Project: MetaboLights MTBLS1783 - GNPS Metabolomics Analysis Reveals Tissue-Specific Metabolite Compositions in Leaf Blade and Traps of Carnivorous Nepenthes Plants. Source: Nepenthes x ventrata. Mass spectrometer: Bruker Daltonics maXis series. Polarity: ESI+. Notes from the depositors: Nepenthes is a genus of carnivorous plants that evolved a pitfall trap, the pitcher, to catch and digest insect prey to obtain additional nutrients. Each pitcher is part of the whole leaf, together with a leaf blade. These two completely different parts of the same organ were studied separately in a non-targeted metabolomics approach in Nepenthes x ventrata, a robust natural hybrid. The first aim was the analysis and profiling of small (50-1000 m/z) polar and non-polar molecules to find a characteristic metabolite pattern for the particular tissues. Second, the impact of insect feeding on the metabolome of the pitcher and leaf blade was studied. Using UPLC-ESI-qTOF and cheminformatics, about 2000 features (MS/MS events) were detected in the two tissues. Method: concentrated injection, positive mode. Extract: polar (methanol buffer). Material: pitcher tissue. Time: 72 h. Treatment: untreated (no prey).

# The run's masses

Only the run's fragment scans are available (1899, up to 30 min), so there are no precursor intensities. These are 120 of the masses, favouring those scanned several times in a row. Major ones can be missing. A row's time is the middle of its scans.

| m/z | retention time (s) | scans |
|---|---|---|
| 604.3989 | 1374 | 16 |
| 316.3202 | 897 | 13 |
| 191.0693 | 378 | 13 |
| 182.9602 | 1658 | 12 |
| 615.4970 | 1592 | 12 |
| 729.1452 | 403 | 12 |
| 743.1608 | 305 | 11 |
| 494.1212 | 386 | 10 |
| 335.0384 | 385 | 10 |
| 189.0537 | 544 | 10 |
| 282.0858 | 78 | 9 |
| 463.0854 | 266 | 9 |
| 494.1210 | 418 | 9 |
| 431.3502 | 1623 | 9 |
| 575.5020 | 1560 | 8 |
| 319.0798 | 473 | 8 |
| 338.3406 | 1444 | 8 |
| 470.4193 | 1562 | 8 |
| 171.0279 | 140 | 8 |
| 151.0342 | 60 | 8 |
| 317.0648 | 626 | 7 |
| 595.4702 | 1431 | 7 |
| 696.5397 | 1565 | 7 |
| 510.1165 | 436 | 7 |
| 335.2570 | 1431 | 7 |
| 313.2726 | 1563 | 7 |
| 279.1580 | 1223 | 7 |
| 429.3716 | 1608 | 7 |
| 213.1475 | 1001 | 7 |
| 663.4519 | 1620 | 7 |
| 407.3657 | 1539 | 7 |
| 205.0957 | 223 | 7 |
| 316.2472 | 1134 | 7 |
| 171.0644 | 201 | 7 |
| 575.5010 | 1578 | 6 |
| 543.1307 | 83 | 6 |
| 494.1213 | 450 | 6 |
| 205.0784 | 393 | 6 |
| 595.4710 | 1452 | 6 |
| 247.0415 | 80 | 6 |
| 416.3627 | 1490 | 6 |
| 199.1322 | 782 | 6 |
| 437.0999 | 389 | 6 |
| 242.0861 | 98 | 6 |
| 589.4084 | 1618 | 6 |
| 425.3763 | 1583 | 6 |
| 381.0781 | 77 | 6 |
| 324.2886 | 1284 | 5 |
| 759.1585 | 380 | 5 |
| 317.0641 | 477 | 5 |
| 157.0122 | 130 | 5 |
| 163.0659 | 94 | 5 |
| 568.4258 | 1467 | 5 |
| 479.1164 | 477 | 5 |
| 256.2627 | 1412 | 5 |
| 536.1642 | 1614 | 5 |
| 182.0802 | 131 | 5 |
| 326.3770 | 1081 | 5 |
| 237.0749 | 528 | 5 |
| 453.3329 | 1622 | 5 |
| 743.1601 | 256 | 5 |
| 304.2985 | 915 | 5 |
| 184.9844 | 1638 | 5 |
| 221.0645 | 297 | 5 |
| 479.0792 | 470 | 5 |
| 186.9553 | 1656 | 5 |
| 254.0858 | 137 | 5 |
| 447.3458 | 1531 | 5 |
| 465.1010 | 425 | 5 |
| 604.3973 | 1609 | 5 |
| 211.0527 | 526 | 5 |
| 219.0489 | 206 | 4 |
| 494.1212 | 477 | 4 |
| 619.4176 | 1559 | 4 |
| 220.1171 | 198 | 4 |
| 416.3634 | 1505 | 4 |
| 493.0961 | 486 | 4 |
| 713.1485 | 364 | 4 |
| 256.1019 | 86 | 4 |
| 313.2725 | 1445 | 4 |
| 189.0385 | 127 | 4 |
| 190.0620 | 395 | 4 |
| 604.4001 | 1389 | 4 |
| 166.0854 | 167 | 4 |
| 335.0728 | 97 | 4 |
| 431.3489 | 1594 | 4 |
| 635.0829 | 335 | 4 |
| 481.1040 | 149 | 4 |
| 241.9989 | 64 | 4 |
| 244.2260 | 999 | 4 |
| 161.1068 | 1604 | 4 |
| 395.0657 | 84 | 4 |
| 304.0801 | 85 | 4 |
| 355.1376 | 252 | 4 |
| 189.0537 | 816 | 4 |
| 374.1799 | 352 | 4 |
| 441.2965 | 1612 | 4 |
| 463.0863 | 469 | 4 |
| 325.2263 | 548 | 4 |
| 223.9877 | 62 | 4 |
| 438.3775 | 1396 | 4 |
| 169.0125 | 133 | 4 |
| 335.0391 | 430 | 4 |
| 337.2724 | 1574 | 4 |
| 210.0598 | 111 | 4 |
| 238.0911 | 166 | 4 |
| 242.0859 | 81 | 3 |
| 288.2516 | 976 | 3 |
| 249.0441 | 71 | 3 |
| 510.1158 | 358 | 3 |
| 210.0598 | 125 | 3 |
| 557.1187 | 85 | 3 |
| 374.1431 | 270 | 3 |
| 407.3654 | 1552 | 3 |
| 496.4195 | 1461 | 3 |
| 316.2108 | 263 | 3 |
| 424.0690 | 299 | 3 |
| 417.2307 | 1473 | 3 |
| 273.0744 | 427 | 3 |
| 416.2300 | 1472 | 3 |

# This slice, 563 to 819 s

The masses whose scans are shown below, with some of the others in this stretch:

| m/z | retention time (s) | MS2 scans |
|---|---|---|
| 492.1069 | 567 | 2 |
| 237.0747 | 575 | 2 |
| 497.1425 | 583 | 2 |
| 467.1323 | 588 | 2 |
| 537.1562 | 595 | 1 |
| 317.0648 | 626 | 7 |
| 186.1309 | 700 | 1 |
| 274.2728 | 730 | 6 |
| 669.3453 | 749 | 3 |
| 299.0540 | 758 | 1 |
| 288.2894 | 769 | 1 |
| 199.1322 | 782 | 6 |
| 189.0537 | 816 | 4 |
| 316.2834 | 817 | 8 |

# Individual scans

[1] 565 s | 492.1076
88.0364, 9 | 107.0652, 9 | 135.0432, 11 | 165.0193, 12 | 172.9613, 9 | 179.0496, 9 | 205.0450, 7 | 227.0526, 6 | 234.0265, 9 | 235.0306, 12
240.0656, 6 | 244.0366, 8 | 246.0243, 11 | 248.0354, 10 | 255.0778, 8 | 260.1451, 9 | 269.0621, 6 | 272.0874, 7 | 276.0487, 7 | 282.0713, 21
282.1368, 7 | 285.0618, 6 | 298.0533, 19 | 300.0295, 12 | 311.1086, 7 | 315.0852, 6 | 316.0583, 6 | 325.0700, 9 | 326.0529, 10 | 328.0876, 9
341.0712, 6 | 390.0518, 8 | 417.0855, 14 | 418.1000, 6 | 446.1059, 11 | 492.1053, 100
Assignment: Ranked ion formulas (unconfirmed): C18H26N3O9S2+, score 0.17.

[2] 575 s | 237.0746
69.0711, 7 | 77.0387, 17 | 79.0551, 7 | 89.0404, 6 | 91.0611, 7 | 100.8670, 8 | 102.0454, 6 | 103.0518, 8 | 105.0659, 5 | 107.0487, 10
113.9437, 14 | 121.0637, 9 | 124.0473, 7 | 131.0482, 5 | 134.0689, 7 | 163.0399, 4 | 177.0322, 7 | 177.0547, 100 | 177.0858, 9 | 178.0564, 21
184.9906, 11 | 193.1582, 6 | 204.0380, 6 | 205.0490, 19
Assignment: Ion C12H13O5+, likely [M+H]+ of C12H12O5; structure open. This scan alone may not settle the call. Confidence 0.91.
Peaks:
- 77.0387 = C6H5+ (C6H8O5 lost)
- 107.0487 = C7H7O+ (C5H6O4 lost)
- 121.0637 = C8H9O+ (C4H4O4 lost)
- 131.0482 = C9H7O+ (C3H6O4 lost)
- 177.0547 = C10H9O3+ (C2H4O2 lost)
- 205.0490 = C11H9O4+ (CH4O lost)

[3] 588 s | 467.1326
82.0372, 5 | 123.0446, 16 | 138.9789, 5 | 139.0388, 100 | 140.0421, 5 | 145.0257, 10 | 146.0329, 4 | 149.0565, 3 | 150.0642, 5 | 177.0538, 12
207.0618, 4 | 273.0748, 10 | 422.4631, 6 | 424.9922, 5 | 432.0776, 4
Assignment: Ion formula probably C25H23O9+. This scan alone may not settle the call. Confidence 0.79.
Peaks:
- 123.0446 = C7H7O2+
- 139.0388 = C7H7O3+
- 177.0538 = C10H9O3+
- 273.0748 = C15H13O5+ (C10H10O4 lost)

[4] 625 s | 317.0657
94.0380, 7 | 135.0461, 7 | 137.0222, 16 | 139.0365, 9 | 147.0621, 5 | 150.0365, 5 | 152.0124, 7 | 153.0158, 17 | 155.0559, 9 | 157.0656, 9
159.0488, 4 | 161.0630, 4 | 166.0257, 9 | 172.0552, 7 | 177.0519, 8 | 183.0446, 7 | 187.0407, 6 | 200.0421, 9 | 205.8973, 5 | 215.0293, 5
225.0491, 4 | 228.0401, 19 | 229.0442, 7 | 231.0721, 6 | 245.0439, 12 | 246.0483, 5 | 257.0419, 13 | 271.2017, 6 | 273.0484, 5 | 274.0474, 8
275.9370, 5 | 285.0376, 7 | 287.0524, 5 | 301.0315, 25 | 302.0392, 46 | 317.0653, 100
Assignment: Composition C16H13O7+; not identified further.

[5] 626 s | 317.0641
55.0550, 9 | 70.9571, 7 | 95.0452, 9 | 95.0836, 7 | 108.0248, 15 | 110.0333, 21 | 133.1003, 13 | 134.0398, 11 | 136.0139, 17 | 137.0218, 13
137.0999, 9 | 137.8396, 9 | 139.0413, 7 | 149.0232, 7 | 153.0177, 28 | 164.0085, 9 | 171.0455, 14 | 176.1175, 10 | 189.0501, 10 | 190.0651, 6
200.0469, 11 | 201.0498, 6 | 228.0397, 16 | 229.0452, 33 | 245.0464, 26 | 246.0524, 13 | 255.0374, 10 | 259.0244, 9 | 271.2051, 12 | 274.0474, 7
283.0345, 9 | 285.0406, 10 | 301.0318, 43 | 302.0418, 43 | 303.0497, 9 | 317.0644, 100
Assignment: Composition C16H13O7+; not identified further.

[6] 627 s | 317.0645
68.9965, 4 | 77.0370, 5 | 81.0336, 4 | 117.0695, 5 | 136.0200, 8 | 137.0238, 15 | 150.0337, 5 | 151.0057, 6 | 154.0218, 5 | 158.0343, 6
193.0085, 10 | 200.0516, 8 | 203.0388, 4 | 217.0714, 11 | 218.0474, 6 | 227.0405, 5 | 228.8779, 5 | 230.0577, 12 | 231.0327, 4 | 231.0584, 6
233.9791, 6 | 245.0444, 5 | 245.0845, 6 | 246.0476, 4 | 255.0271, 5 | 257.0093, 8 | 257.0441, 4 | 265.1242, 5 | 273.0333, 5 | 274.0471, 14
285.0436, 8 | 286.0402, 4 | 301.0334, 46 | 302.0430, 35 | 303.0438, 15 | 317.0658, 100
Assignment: Composition C16H13O7+; not identified further. Confidence 0.99. Likely class: Flavonoids.
Peaks:
- 68.9965 = C3HO2+
- 81.0336 = C5H5O+
- 117.0695 = C9H9+ (C7H4O7 lost)
- 137.0238 = C7H5O3+ (C9H8O4 lost)
- 230.0577 = C13H10O4+•
- 245.0444 = C13H9O5+ (C3H4O2 lost)
- 257.0441 = C14H9O5+ (C2H4O2 lost)
- 274.0471 = C14H10O6+•
- 301.0334 = C15H9O7+ (CH4 lost)
- 302.0430 = C15H10O7+•
- 317.0658 = C16H13O7+ precursor

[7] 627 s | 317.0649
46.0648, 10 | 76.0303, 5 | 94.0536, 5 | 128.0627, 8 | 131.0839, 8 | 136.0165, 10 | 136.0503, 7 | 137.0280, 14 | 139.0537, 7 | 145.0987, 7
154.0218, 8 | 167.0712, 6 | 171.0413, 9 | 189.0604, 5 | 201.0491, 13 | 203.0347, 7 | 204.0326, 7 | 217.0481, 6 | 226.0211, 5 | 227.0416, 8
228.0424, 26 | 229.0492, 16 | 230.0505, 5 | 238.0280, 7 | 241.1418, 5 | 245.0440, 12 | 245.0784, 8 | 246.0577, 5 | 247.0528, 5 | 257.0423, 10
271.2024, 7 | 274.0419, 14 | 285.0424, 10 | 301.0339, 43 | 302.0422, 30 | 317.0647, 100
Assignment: Composition C16H13O7+; not identified further.

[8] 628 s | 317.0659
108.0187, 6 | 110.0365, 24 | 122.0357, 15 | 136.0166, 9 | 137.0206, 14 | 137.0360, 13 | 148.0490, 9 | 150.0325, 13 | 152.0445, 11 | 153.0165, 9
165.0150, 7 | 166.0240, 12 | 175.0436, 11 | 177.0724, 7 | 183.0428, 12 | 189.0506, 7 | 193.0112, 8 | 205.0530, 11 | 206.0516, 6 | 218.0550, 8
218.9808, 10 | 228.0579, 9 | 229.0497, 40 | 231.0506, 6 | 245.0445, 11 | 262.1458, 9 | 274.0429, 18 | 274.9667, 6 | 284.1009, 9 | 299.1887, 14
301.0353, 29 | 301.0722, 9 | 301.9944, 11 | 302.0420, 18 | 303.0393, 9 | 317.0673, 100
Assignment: Fragments with one fitting formula: 166.0240 C6H4N3O3+, 152.0445 C6H6N3O2+, 108.0187 C4H2N3O+.

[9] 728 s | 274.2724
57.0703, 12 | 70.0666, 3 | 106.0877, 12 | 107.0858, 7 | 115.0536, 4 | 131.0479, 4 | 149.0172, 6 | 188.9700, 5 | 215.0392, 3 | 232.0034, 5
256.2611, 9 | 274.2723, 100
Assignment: Composition C16H36NO2+; not identified further.

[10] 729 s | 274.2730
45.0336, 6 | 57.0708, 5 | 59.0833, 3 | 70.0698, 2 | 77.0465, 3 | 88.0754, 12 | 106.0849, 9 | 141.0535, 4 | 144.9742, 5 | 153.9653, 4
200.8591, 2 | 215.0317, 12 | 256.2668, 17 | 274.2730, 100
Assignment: Composition C16H36NO2+; not identified further.

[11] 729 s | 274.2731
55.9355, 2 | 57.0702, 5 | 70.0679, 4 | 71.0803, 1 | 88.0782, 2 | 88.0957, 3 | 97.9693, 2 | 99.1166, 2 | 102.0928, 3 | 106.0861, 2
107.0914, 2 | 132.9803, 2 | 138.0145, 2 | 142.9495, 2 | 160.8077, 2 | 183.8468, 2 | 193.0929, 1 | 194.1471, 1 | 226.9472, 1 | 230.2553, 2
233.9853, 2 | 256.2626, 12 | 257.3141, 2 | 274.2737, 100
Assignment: [M+H]+ of C16H35NO2; a weak lead is Lauryldiethanolamine, CCCCCCCCCCCCN(CCO)CCO or something close to it.

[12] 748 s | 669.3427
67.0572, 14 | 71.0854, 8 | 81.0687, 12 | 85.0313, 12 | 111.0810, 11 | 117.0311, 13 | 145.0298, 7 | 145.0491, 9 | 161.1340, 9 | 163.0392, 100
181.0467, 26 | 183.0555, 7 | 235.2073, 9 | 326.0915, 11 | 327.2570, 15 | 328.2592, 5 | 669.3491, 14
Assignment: Fragments with one fitting formula: 111.0810 C7H11O+, 81.0687 C6H9+, 71.0854 C5H11+.

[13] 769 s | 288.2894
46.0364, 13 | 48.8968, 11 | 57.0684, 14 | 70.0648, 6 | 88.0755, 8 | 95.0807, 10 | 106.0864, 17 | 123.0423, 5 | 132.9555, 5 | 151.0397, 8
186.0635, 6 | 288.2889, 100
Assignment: Ion formula probably C17H38NO2+.

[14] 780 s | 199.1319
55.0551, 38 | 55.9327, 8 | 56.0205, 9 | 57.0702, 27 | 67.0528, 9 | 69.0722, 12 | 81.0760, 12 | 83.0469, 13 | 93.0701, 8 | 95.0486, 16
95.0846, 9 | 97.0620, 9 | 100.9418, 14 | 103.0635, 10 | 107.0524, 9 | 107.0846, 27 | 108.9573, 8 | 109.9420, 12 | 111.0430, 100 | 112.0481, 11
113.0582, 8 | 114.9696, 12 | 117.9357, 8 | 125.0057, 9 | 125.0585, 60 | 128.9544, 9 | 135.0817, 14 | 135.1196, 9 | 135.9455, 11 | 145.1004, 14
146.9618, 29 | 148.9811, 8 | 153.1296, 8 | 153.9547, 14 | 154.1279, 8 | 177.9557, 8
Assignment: Composition C11H19O3+; not identified further. Confidence 0.96.
Peaks:
- 57.0702 = C4H9+ (C7H10O3 lost)
- 93.0701 = C7H9+ (C4H10O3 lost)
- 95.0486 = C6H7O+ (C5H12O2 lost)
- 95.0846 = C7H11+ (C4H8O3 lost)
- 107.0846 = C8H11+ (C3H8O3 lost)
- 111.0430 = C6H7O2+ (C5H12O lost)
- 125.0585 = C7H9O2+ (C4H10O lost)
- 145.1004 = C11H13+ (3 H2O lost)

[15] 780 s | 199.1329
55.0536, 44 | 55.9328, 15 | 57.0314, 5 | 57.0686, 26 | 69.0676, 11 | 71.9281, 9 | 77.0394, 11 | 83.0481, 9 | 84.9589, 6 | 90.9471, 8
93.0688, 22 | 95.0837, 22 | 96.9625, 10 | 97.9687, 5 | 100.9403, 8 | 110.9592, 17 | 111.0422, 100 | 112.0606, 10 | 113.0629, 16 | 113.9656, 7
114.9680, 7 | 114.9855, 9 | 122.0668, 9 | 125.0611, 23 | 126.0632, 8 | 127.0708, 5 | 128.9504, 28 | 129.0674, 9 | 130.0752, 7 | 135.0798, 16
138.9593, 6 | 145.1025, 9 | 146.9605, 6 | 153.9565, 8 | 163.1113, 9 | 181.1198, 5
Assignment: Composition C11H19O3+; not identified further. This scan alone may not settle the call. Much of the strong signal is not assigned to this ion.

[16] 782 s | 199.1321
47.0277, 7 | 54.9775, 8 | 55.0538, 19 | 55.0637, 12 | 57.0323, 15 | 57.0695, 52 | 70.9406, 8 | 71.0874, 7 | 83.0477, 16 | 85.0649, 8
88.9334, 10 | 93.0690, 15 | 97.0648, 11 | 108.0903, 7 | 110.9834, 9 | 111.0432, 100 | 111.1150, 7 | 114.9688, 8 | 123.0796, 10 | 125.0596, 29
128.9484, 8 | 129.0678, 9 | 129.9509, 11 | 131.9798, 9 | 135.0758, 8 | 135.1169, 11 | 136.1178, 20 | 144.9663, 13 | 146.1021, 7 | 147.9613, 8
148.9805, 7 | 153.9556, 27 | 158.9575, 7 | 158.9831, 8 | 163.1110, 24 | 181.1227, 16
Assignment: Composition C11H19O3+; not identified further. Confidence 0.96.
Peaks:
- 55.0538 = C4H7+ (C7H12O3 lost)
- 57.0695 = C4H9+ (C7H10O3 lost)
- 85.0649 = C5H9O+ (C6H10O2 lost)
- 93.0690 = C7H9+ (C4H10O3 lost)
- 97.0648 = C6H9O+ (C5H10O2 lost)
- 111.0432 = C6H7O2+ (C5H12O lost)
- 123.0796 = C8H11O+ (C3H8O2 lost)
- 125.0596 = C7H9O2+ (C4H10O lost)
- 135.1169 = C10H15+ (CH2O2 + H2O lost)
- 163.1110 = C11H15O+ (2 H2O lost)
- 181.1227 = C11H17O2+ (H2O lost)

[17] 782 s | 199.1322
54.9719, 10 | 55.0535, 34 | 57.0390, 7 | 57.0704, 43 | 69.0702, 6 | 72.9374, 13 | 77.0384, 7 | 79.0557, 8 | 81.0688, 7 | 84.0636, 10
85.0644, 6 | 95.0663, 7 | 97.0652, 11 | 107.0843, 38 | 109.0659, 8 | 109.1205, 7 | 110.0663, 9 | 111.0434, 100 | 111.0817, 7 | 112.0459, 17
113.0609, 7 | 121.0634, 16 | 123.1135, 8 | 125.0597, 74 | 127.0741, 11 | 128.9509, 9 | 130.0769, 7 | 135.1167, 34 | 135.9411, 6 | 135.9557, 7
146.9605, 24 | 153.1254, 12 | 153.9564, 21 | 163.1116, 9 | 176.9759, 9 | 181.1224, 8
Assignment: Ion C11H19O3+, likely [M+H]+ of C11H18O3; structure open. Confidence 0.95.
Peaks:
- 55.0535 = C4H7+ (C7H12O3 lost)
- 57.0704 = C4H9+ (C7H10O3 lost)
- 69.0702 = C5H9+ (C6H10O3 lost)
- 77.0384 = C6H5+
- 81.0688 = C6H9+ (C5H10O3 lost)
- 85.0644 = C5H9O+ (C6H10O2 lost)
- 97.0652 = C6H9O+ (C5H10O2 lost)
- 107.0843 = C8H11+ (C3H8O3 lost)
- 111.0434 = C6H7O2+ (C5H12O lost)
- 125.0597 = C7H9O2+ (C4H10O lost)
- 127.0741 = C7H11O2+ (C4H8O lost)
- 135.1167 = C10H15+ (CH2O2 + H2O lost)
- 163.1116 = C11H15O+ (2 H2O lost)
- 181.1224 = C11H17O2+ (H2O lost)

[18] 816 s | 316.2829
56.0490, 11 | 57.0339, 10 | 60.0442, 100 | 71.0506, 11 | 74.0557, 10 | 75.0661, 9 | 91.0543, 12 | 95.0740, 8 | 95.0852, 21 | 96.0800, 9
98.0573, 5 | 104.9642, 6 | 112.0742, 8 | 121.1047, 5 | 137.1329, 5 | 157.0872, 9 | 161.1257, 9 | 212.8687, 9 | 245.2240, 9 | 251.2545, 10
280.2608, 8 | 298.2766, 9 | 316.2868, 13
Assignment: Composition C18H38NO3+; not identified further. Confidence 0.96.
Peaks:
- 56.0490 = C3H6N+
- 57.0339 = C3H5O+
- 60.0442 = C2H6NO+
- 91.0543 = C7H7+
- 95.0852 = C7H11+
- 96.0800 = C6H10N+
- 137.1329 = C10H17+
- 316.2868 = C18H38NO3+ precursor

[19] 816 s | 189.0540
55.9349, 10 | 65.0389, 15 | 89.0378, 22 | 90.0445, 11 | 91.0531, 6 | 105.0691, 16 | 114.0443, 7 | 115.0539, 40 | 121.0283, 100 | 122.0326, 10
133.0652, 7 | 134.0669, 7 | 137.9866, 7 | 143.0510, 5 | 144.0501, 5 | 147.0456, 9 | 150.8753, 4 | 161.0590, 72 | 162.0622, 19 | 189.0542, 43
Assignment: C11H8O3, [M+H]+: Plumbagin or an isomer (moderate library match). CC1=CC(=O)c2c(O)cccc2C1=O. Belongs to Benzenoids / Naphthalenes.
Peaks:
- 115.0539 = C9H7+ (C2H2O3 lost)
- 121.0283 = C7H5O2+ (C4H4O lost)
- 133.0652 = C9H9O+ (C2O2 lost)
- 161.0590 = C10H9O2+ (CO lost)
- 189.0542 = C11H9O3+ precursor

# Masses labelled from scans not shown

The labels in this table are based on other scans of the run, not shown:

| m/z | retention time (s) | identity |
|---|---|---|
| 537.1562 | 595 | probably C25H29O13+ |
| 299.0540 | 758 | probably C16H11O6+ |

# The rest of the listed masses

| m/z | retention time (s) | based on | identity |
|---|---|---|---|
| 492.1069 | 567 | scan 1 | unlabelled |
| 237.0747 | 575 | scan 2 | probably C12H12O5 [M+H]+ |
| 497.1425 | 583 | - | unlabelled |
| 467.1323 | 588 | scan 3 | tentatively C25H23O9+ |
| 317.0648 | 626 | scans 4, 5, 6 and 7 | probably C16H13O7+ |
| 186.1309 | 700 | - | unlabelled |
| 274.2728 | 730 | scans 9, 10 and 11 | tentatively Lauryldiethanolamine or an isomer, C16H35NO2 [M+H]+, usually a lab contaminant |
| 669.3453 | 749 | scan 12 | unlabelled |
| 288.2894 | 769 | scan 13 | tentatively C17H38NO2+ |
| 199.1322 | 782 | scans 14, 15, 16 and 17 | probably C11H18O3 [M+H]+ |
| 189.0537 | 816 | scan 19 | tentatively Plumbagin or an isomer, C11H8O3 [M+H]+ |
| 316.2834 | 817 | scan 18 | C18H38NO3+ |